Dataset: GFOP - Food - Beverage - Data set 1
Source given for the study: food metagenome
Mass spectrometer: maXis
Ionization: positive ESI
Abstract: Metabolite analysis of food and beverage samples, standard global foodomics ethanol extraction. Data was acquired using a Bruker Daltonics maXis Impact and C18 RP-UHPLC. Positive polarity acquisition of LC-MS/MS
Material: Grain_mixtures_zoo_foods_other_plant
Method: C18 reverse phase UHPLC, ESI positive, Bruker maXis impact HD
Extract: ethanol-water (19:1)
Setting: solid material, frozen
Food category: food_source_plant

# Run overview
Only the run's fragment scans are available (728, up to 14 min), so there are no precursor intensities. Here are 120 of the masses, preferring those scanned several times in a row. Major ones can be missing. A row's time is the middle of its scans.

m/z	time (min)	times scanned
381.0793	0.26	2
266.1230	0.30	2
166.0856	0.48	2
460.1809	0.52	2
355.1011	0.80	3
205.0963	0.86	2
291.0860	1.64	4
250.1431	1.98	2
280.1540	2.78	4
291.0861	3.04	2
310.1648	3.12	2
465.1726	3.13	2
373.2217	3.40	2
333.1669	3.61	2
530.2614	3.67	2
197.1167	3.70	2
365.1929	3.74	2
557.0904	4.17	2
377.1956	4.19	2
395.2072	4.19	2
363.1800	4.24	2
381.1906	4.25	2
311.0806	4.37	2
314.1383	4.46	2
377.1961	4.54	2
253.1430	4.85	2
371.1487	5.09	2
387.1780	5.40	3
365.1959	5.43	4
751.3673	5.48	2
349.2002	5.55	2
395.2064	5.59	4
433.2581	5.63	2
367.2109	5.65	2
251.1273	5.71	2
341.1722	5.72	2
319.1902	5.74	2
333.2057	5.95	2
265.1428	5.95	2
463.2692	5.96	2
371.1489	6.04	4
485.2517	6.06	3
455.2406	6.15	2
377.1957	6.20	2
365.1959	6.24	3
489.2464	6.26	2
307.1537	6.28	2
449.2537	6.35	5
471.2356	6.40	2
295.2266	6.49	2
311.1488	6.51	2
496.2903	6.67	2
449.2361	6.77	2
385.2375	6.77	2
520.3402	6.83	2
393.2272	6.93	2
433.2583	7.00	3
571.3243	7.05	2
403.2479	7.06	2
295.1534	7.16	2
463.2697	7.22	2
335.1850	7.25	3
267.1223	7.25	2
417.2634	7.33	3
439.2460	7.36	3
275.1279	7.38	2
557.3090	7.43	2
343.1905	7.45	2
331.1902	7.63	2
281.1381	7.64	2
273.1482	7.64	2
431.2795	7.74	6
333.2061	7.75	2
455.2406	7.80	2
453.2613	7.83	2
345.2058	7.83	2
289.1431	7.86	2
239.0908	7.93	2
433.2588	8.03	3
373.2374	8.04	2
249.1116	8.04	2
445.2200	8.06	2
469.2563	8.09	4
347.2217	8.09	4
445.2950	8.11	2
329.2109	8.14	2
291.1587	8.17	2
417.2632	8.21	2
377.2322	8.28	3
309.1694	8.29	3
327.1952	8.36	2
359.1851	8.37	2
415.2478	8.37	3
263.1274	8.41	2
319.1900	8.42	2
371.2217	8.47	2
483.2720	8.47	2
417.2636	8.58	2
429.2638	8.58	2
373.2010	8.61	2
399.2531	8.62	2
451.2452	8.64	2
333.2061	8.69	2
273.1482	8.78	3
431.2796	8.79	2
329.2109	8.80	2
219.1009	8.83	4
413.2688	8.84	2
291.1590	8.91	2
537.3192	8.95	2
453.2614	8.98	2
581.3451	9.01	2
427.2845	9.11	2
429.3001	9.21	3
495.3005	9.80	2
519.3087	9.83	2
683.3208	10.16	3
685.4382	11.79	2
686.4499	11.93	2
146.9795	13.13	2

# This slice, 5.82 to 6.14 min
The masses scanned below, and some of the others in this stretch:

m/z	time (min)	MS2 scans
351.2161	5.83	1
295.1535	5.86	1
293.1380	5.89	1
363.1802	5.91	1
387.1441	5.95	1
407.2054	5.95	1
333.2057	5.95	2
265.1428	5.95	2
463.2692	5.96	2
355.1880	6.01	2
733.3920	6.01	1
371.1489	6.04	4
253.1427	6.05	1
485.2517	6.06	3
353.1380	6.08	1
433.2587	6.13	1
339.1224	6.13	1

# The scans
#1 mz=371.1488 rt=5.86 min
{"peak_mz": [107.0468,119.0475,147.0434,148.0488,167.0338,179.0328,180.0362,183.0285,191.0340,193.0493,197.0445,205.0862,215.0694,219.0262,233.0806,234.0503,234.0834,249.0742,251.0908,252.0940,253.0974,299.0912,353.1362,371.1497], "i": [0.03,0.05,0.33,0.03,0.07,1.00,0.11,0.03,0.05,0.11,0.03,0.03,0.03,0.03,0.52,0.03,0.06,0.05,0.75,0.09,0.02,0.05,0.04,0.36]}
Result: Composition C21H23O6+; not identified further. Estimated probability 0.92.
Peak assignments: 119.0475 C8H7O+; 147.0434 C9H7O2+; 167.0338 C8H7O4+; 179.0328 C9H7O4+ (C12H16O2 lost); 191.0340 C10H7O4+ (C11H16O2 lost); 193.0493 C10H9O4+ (C11H14O2 lost); 233.0806 C13H13O4+ (C8H10O2 lost); 249.0742 C13H13O5+ (C8H10O lost); 251.0908 C13H15O5+ (C8H8O lost); 299.0912 C17H15O5+ (C4H8O lost); 371.1497 precursor

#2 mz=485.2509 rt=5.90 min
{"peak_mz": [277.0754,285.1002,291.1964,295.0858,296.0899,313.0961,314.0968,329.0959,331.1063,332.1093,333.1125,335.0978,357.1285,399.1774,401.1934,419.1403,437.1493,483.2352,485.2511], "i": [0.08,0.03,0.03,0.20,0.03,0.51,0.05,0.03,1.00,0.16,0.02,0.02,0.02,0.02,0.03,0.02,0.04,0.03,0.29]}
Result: Best ion formula, uncertain: C26H38NaO7+. Another ion of the same compound would help confirm this. Much of the strong signal is not assigned to this ion.

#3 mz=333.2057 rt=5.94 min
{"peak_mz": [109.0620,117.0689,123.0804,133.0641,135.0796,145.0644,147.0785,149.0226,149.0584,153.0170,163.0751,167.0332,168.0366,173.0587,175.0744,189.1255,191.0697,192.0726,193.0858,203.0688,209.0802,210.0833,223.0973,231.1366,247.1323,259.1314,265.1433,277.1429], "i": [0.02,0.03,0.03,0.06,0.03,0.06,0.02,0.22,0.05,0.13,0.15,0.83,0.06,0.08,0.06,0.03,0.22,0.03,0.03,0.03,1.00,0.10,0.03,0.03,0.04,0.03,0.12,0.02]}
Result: C20H29O4+; most likely C20H28O4 as [M+H]+. No structure assigned. Estimated probability 0.96.
Peak assignments: 133.0641 C9H9O+; 145.0644 C10H9O+ (C10H20O3 lost); 149.0226 C8H5O3+ (C12H24O lost); 149.0584 C9H9O2+ (C11H20O2 lost); 153.0170 C7H5O4+ (C13H24 lost); 163.0751 C10H11O2+ (C10H18O2 lost); 167.0332 C8H7O4+ (C12H22 lost); 173.0587 C11H9O2+ (C9H20O2 lost); 175.0744 C11H11O2+ (C9H18O2 lost); 191.0697 C11H11O3+ (C9H18O lost); 209.0802 C11H13O4+ (C9H16 lost); 265.1433 C15H21O4+ (C5H8 lost)
Chance of each structure for C20H28O4 [M+H]+: Hulupone, CC(C)=CCC1(CC=C(C)C)C(=O)C(O)=C(C(=O)CC(C)C)C1=O, p=0.11; CCC(C)C(=O)C1=C(O)C(=O)C(CC=C(C)C)(CC=C(C)C)C1=O, p=0.09; something else, p=0.80

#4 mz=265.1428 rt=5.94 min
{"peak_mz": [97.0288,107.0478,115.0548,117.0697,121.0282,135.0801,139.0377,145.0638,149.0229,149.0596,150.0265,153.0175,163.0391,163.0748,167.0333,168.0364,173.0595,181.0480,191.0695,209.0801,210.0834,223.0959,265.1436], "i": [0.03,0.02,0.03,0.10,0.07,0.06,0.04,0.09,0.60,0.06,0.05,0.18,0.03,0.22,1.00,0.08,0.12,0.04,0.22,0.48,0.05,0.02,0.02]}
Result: C15H21O4+; most likely C15H20O4 as [M+H]+. No structure assigned. Estimated probability 0.83.
Peak assignments: 117.0697 C9H9+ (C6H12O4 lost); 121.0282 C7H5O2+ (C8H16O2 lost); 135.0801 C9H11O+ (C6H10O3 lost); 139.0377 C7H7O3+ (C8H14O lost); 145.0638 C10H9O+ (C5H12O3 lost); 149.0229 C8H5O3+ (C7H16O lost); 149.0596 C9H9O2+ (C6H12O2 lost); 153.0175 C7H5O4+ (C8H16 lost); 163.0748 C10H11O2+ (C5H10O2 lost); 167.0333 C8H7O4+ (C7H14 lost); 191.0695 C11H11O3+ (C4H10O lost); 209.0801 C11H13O4+ (C4H8 lost); 265.1436 precursor
Chance of each structure for C15H20O4 [M+H]+: CC(C)=CCc1c(O)cc(O)c(C(=O)C(C)C)c1O, p=0.33; CC(C)=CCC1=C(O)C(=O)C(C(=O)CC(C)C)=C1O, p=0.07; something else, p=0.60

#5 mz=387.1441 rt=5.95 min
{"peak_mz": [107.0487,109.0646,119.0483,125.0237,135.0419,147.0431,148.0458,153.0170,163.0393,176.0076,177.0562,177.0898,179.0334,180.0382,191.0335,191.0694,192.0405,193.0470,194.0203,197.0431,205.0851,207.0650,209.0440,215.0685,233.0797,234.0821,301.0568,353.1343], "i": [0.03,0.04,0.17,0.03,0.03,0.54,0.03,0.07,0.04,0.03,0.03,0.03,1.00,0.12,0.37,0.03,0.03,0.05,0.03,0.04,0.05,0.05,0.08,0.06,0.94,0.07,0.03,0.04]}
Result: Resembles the [M+H]+ spectrum of 1-[3-[(2R)-2-hydroperoxy-3-methylbut-3-enyl]-2-hydroxy-4-methoxyphenyl]-3-(4-hydroxyphenyl)prop-2-en-1-one (C=C(C)C(Cc1c(OC)ccc(C(=O)C=Cc2ccc(O)cc2)c1O)OO, m/z 371.1489); the precursor differs by +O. That gives C21H22O7 ([M+H]+). The scaffold is a hypothesis.
Peak assignments: 119.0483 C8H7O+; 147.0431 C9H7O2+; 153.0170 C7H5O4+; 163.0393 C9H7O3+; 177.0898 C11H13O2+; 179.0334 C9H7O4+; 191.0335 C10H7O4+ (C11H16O3 lost); 191.0694 C11H11O3+ (C10H12O4 lost); 193.0470 C10H9O4+ (C11H14O3 lost); 197.0431 C9H9O5+ (C12H14O2 lost); 207.0650 C11H11O4+ (C10H12O3 lost); 209.0440 C10H9O5+ (C11H14O2 lost); 215.0685 C13H11O3+ (C8H12O4 lost); 233.0797 C13H13O4+ (C8H10O3 lost)

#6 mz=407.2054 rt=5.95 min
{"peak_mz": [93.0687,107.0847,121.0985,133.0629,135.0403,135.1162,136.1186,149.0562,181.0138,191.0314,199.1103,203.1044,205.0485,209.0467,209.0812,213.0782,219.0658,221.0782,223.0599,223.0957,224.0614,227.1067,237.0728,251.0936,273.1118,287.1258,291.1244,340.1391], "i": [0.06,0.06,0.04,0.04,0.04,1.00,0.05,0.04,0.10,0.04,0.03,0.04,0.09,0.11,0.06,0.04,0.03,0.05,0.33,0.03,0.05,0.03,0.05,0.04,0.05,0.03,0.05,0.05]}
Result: Best ion formula, uncertain: C22H31O7+. Estimated probability 0.57.
Peak assignments: 93.0687 C7H9+; 107.0847 C8H11+; 135.1162 C10H15+; 181.0138 C8H5O5+; 191.0314 C10H7O4+; 205.0485 C11H9O4+; 209.0812 C11H13O4+ (C11H18O3 lost); 221.0782 C12H13O4+ (C10H18O3 lost); 223.0599 C11H11O5+ (C11H20O2 lost); 237.0728 C12H13O5+ (C10H18O2 lost); 273.1118 C16H17O4+ (C6H14O3 lost)

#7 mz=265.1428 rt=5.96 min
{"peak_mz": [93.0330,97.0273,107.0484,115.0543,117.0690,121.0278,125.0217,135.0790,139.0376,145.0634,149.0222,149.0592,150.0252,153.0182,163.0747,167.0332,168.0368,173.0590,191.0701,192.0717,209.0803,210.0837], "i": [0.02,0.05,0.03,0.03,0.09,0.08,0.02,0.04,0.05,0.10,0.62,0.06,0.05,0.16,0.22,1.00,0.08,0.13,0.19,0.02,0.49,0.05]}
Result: C15H21O4+; most likely C15H20O4 as [M+H]+. No structure assigned. Estimated probability 0.83.
Peak assignments: 97.0273 C5H5O2+ (C10H16O2 lost); 117.0690 C9H9+ (C6H12O4 lost); 121.0278 C7H5O2+ (C8H16O2 lost); 135.0790 C9H11O+ (C6H10O3 lost); 139.0376 C7H7O3+ (C8H14O lost); 145.0634 C10H9O+ (C5H12O3 lost); 149.0222 C8H5O3+ (C7H16O lost); 149.0592 C9H9O2+ (C6H12O2 lost); 153.0182 C7H5O4+ (C8H16 lost); 163.0747 C10H11O2+ (C5H10O2 lost); 167.0332 C8H7O4+ (C7H14 lost); 191.0701 C11H11O3+ (C4H10O lost); 209.0803 C11H13O4+ (C4H8 lost)
Chance of each structure for C15H20O4 [M+H]+: CC(C)=CCc1c(O)cc(O)c(C(=O)C(C)C)c1O, p=0.33; CC(C)=CCC1=C(O)C(=O)C(C(=O)CC(C)C)=C1O, p=0.07; something else, p=0.60

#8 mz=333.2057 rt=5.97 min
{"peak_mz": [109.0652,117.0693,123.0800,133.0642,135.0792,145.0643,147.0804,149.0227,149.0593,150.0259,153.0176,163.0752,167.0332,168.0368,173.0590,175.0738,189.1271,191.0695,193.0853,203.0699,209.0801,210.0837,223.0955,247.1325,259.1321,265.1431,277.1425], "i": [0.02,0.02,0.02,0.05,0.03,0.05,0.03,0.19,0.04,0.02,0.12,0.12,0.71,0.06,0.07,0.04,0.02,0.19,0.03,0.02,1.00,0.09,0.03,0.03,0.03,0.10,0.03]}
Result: C20H29O4+; most likely C20H28O4 as [M+H]+. No structure assigned. Estimated probability 0.96.
Peak assignments: 133.0642 C9H9O+; 145.0643 C10H9O+ (C10H20O3 lost); 149.0227 C8H5O3+ (C12H24O lost); 149.0593 C9H9O2+ (C11H20O2 lost); 153.0176 C7H5O4+ (C13H24 lost); 163.0752 C10H11O2+ (C10H18O2 lost); 167.0332 C8H7O4+ (C12H22 lost); 173.0590 C11H9O2+ (C9H20O2 lost); 191.0695 C11H11O3+ (C9H18O lost); 209.0801 C11H13O4+ (C9H16 lost); 265.1431 C15H21O4+ (C5H8 lost)
Chance of each structure for C20H28O4 [M+H]+: Hulupone, CC(C)=CCC1(CC=C(C)C)C(=O)C(O)=C(C(=O)CC(C)C)C1=O, p=0.11; CCC(C)C(=O)C1=C(O)C(=O)C(CC=C(C)C)(CC=C(C)C)C1=O, p=0.09; something else, p=0.80

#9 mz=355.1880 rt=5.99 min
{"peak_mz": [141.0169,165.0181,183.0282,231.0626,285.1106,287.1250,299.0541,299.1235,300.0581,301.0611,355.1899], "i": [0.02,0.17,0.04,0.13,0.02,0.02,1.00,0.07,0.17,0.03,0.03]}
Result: Appears at about the same time as scan 3, and together they fit one molecule, C20H28O4, as [M+H]+ there and [M+Na]+ here. That would make the ion C20H28NaO4+.

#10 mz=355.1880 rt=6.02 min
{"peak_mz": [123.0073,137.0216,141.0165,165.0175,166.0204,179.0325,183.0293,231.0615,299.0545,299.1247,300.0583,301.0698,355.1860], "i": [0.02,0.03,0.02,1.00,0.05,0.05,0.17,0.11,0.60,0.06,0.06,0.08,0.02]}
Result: Elutes with scan 3, and together they fit one molecule, C20H28O4, as [M+H]+ there and [M+Na]+ here. That would make the ion C20H28NaO4+.
Peak assignments: 165.0175 C8H5O4+ (C12H23Na lost); 179.0325 C9H7O4+ (C11H21Na lost); 231.0615 C11H12NaO4+ (C9H16 lost); 299.1247 C16H20NaO4+ (C4H8 lost); 355.1860 precursor

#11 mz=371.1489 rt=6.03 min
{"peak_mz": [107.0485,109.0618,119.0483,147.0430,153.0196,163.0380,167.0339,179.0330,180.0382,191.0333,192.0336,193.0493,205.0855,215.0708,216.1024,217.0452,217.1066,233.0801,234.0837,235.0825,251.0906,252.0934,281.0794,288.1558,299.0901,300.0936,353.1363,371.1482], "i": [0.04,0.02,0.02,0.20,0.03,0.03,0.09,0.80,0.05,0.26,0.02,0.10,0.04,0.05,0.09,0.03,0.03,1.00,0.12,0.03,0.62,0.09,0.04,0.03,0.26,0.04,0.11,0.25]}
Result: C21H23O6+; most likely C21H22O6 as [M+H]+. No structure assigned. Estimated probability 0.92.
Peak assignments: 107.0485 C7H7O+; 147.0430 C9H7O2+; 167.0339 C8H7O4+; 179.0330 C9H7O4+ (C12H16O2 lost); 191.0333 C10H7O4+ (C11H16O2 lost); 193.0493 C10H9O4+ (C11H14O2 lost); 215.0708 C13H11O3+ (C8H12O3 lost); 233.0801 C13H13O4+ (C8H10O2 lost); 251.0906 C13H15O5+ (C8H8O lost); 299.0901 C17H15O5+ (C4H8O lost); 353.1363 C21H21O5+ (H2O lost); 371.1482 precursor

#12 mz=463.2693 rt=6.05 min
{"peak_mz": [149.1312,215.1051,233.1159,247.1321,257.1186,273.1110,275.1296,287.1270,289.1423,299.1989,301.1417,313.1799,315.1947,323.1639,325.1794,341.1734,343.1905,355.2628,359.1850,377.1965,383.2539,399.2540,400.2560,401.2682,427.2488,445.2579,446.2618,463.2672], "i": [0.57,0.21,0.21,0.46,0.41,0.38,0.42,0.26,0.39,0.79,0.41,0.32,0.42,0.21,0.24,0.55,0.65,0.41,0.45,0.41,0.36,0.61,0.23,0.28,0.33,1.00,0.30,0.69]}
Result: Composition C26H39O7+; not identified further. Estimated probability 0.94.
Peak assignments: 149.1312 C11H17+; 215.1051 C14H15O2+; 233.1159 C14H17O3+; 247.1321 C15H19O3+; 273.1110 C16H17O4+ (C10H22O3 lost); 287.1270 C17H19O4+ (C9H20O3 lost); 289.1423 C17H21O4+ (C9H18O3 lost); 299.1989 C20H27O2+ (C6H12O5 lost); 301.1417 C18H21O4+ (C8H18O3 lost); 313.1799 C20H25O3+ (C6H14O4 lost); 315.1947 C20H27O3+ (C6H12O4 lost); 343.1905 C21H27O4+ (C5H12O3 lost); 355.2628 C24H35O2+ (C2H4O5 lost); 359.1850 C21H27O5+ (C5H12O2 lost); 377.1965 C21H29O6+ (C5H10O lost); 383.2539 C25H35O3+ (CH4O4 lost); 399.2540 C25H35O4+ (CH2O2 + H2O lost); 401.2682 C25H37O4+ (CH2O3 lost); 427.2488 C26H35O5+ (2 H2O lost); 445.2579 C26H37O6+ (H2O lost); 463.2672 precursor

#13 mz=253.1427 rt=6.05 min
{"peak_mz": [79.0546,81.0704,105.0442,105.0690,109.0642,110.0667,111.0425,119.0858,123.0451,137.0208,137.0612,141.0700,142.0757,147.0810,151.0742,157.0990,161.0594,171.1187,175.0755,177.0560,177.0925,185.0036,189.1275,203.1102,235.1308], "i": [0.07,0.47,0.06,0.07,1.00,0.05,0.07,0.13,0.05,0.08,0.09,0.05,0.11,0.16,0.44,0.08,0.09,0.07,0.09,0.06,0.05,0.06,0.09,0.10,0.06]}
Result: Composition C14H21O4+; not identified further. Estimated probability 1.00.
Peak assignments: 79.0546 C6H7+ (C8H14O4 lost); 81.0704 C6H9+ (C8H12O4 lost); 105.0690 C8H9+ (C6H12O4 lost); 109.0642 C7H9O+ (C7H12O3 lost); 111.0425 C6H7O2+ (C8H14O2 lost); 119.0858 C9H11+ (C5H10O4 lost); 141.0700 C11H9+; 147.0810 C10H11O+ (C4H10O3 lost); 151.0742 C9H11O2+ (C5H10O2 lost); 175.0755 C11H11O2+; 189.1275 C13H17O+ (CH2O2 + H2O lost); 235.1308 C14H19O3+ (H2O lost)

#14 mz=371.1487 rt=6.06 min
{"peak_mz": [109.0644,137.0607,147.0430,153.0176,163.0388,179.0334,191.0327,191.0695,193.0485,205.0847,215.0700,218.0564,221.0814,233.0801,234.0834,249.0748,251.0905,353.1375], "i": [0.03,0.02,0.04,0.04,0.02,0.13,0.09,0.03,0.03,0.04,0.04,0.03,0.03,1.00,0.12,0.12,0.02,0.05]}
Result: C21H23O6+; most likely C21H22O6 as [M+H]+. No structure assigned. Estimated probability 0.99.
Peak assignments: 147.0430 C9H7O2+; 179.0334 C9H7O4+ (C12H16O2 lost); 191.0327 C10H7O4+ (C11H16O2 lost); 215.0700 C13H11O3+ (C8H12O3 lost); 233.0801 C13H13O4+ (C8H10O2 lost); 249.0748 C13H13O5+ (C8H10O lost); 353.1375 C21H21O5+ (H2O lost)

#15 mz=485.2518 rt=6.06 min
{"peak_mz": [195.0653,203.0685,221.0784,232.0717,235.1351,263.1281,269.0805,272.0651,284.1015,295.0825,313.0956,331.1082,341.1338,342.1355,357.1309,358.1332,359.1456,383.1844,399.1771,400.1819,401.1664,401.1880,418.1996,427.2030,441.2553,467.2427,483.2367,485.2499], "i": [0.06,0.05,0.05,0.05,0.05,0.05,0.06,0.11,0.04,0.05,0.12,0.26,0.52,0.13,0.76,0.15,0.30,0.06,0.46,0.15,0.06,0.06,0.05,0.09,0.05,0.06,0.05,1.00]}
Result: Composition C26H38NaO7+; not identified further. Another ion of the same compound would help confirm this. Estimated probability 0.92.
Peak assignments: 195.0653 C10H11O4+; 263.1281 C15H19O4+; 341.1338 C18H22NaO5+ (C8H16O2 lost); 357.1309 C18H22NaO6+ (C8H16O lost); 383.1844 C23H27O5+; 441.2553 C25H38NaO5+ (CO2 lost); 485.2499 precursor

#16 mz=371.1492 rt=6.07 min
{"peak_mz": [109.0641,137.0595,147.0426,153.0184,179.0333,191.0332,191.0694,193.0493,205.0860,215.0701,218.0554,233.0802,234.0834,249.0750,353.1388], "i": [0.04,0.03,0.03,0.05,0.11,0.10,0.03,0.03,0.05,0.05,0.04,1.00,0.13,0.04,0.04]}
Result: Composition C21H23O6+; not identified further. Estimated probability 1.00.
Peak assignments: 153.0184 C7H5O4+; 179.0333 C9H7O4+ (C12H16O2 lost); 191.0332 C10H7O4+ (C11H16O2 lost); 205.0860 C12H13O3+ (C9H10O3 lost); 215.0701 C13H11O3+ (C8H12O3 lost); 233.0802 C13H13O4+ (C8H10O2 lost)

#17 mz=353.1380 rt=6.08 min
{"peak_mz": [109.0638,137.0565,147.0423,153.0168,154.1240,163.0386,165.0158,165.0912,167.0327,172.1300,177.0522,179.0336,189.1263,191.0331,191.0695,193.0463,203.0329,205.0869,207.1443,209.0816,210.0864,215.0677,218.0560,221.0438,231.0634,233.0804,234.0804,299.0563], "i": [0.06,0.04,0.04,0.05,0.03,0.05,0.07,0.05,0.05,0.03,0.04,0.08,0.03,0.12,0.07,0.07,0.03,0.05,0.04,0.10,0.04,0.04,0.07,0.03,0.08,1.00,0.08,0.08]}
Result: Elutes with scan 11, and together they fit one molecule, C21H22O6, as [M+H]+ there and [M+H-H2O]+ here. So this ion is probably C21H21O5+.
Peak assignments: 109.0638 C7H9O+; 147.0423 C9H7O2+; 153.0168 C7H5O4+; 163.0386 C9H7O3+ (C12H14O2 lost); 165.0912 C10H13O2+ (C11H8O3 lost); 167.0327 C8H7O4+ (C13H14O lost); 179.0336 C9H7O4+ (C12H14O lost); 191.0331 C10H7O4+ (C11H14O lost); 191.0695 C11H11O3+ (C10H10O2 lost); 209.0816 C11H13O4+ (C10H8O lost); 215.0677 C13H11O3+ (C8H10O2 lost); 231.0634 C13H11O4+ (C8H10O lost); 233.0804 C13H13O4+ (C8H8O lost)
Chance of each structure for C21H20O5 [M+H]+: Xanthohumol C, COc1cc2c(c(O)c1C(=O)C=Cc1ccc(O)cc1)C=CC(C)(C)O2, p=0.08; Cc1c(O)c2c(c(C(=O)C=Cc3ccc(O)cc3)c1O)OC(C)(C)C=C2, p=0.05; Citrunobin, COc1cc(O)c(C(=O)C=Cc2ccc(O)cc2)c2c1C=CC(C)(C)O2, p=0.05; C=C(C)C=Cc1c(O)cc(OC)c2c1OC(c1ccc(O)cc1)CC2=O, p=0.04; something else, p=0.78

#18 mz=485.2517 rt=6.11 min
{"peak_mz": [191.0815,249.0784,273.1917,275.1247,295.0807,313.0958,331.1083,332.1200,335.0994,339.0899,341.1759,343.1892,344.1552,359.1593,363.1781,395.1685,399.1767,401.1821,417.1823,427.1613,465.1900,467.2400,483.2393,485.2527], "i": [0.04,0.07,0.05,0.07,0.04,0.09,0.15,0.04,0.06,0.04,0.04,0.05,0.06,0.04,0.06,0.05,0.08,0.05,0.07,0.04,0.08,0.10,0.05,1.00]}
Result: Composition C26H38NaO7+; not identified further. Another ion of the same compound would help confirm this.

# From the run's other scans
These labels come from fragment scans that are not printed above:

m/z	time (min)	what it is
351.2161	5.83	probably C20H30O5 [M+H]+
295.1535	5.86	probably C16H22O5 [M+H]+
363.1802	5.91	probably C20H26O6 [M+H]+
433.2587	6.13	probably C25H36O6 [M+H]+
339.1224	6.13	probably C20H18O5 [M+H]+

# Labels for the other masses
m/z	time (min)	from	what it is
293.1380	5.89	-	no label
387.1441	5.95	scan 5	probably C21H22O7 [M+H]+
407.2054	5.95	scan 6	tentatively C22H31O7+
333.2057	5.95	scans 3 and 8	probably C20H28O4 [M+H]+
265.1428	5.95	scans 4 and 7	probably C15H20O4 [M+H]+
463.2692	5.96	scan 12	C26H39O7+
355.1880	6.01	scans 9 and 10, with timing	probably [M+Na]+ of the molecule that gives 333.2057 (C20H28O4)
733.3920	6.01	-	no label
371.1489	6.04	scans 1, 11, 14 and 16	probably C21H22O6 [M+H]+
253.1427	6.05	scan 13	C14H21O4+
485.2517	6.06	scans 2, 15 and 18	tentatively C26H38NaO7+ (the spectrum may be mixed)
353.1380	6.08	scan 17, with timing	probably [M+H-H2O]+ of the molecule that gives 371.1489 (C21H22O6)

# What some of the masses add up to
- At 5.95 min, 2 masses probably come from one molecule, C20H28O4: 333.2057 [M+H]+ and 355.1880 [M+Na]+.
- At 6.04 min, 2 masses probably come from one molecule, C21H22O6: 371.1489 [M+H]+ and 353.1380 [M+H-H2O]+.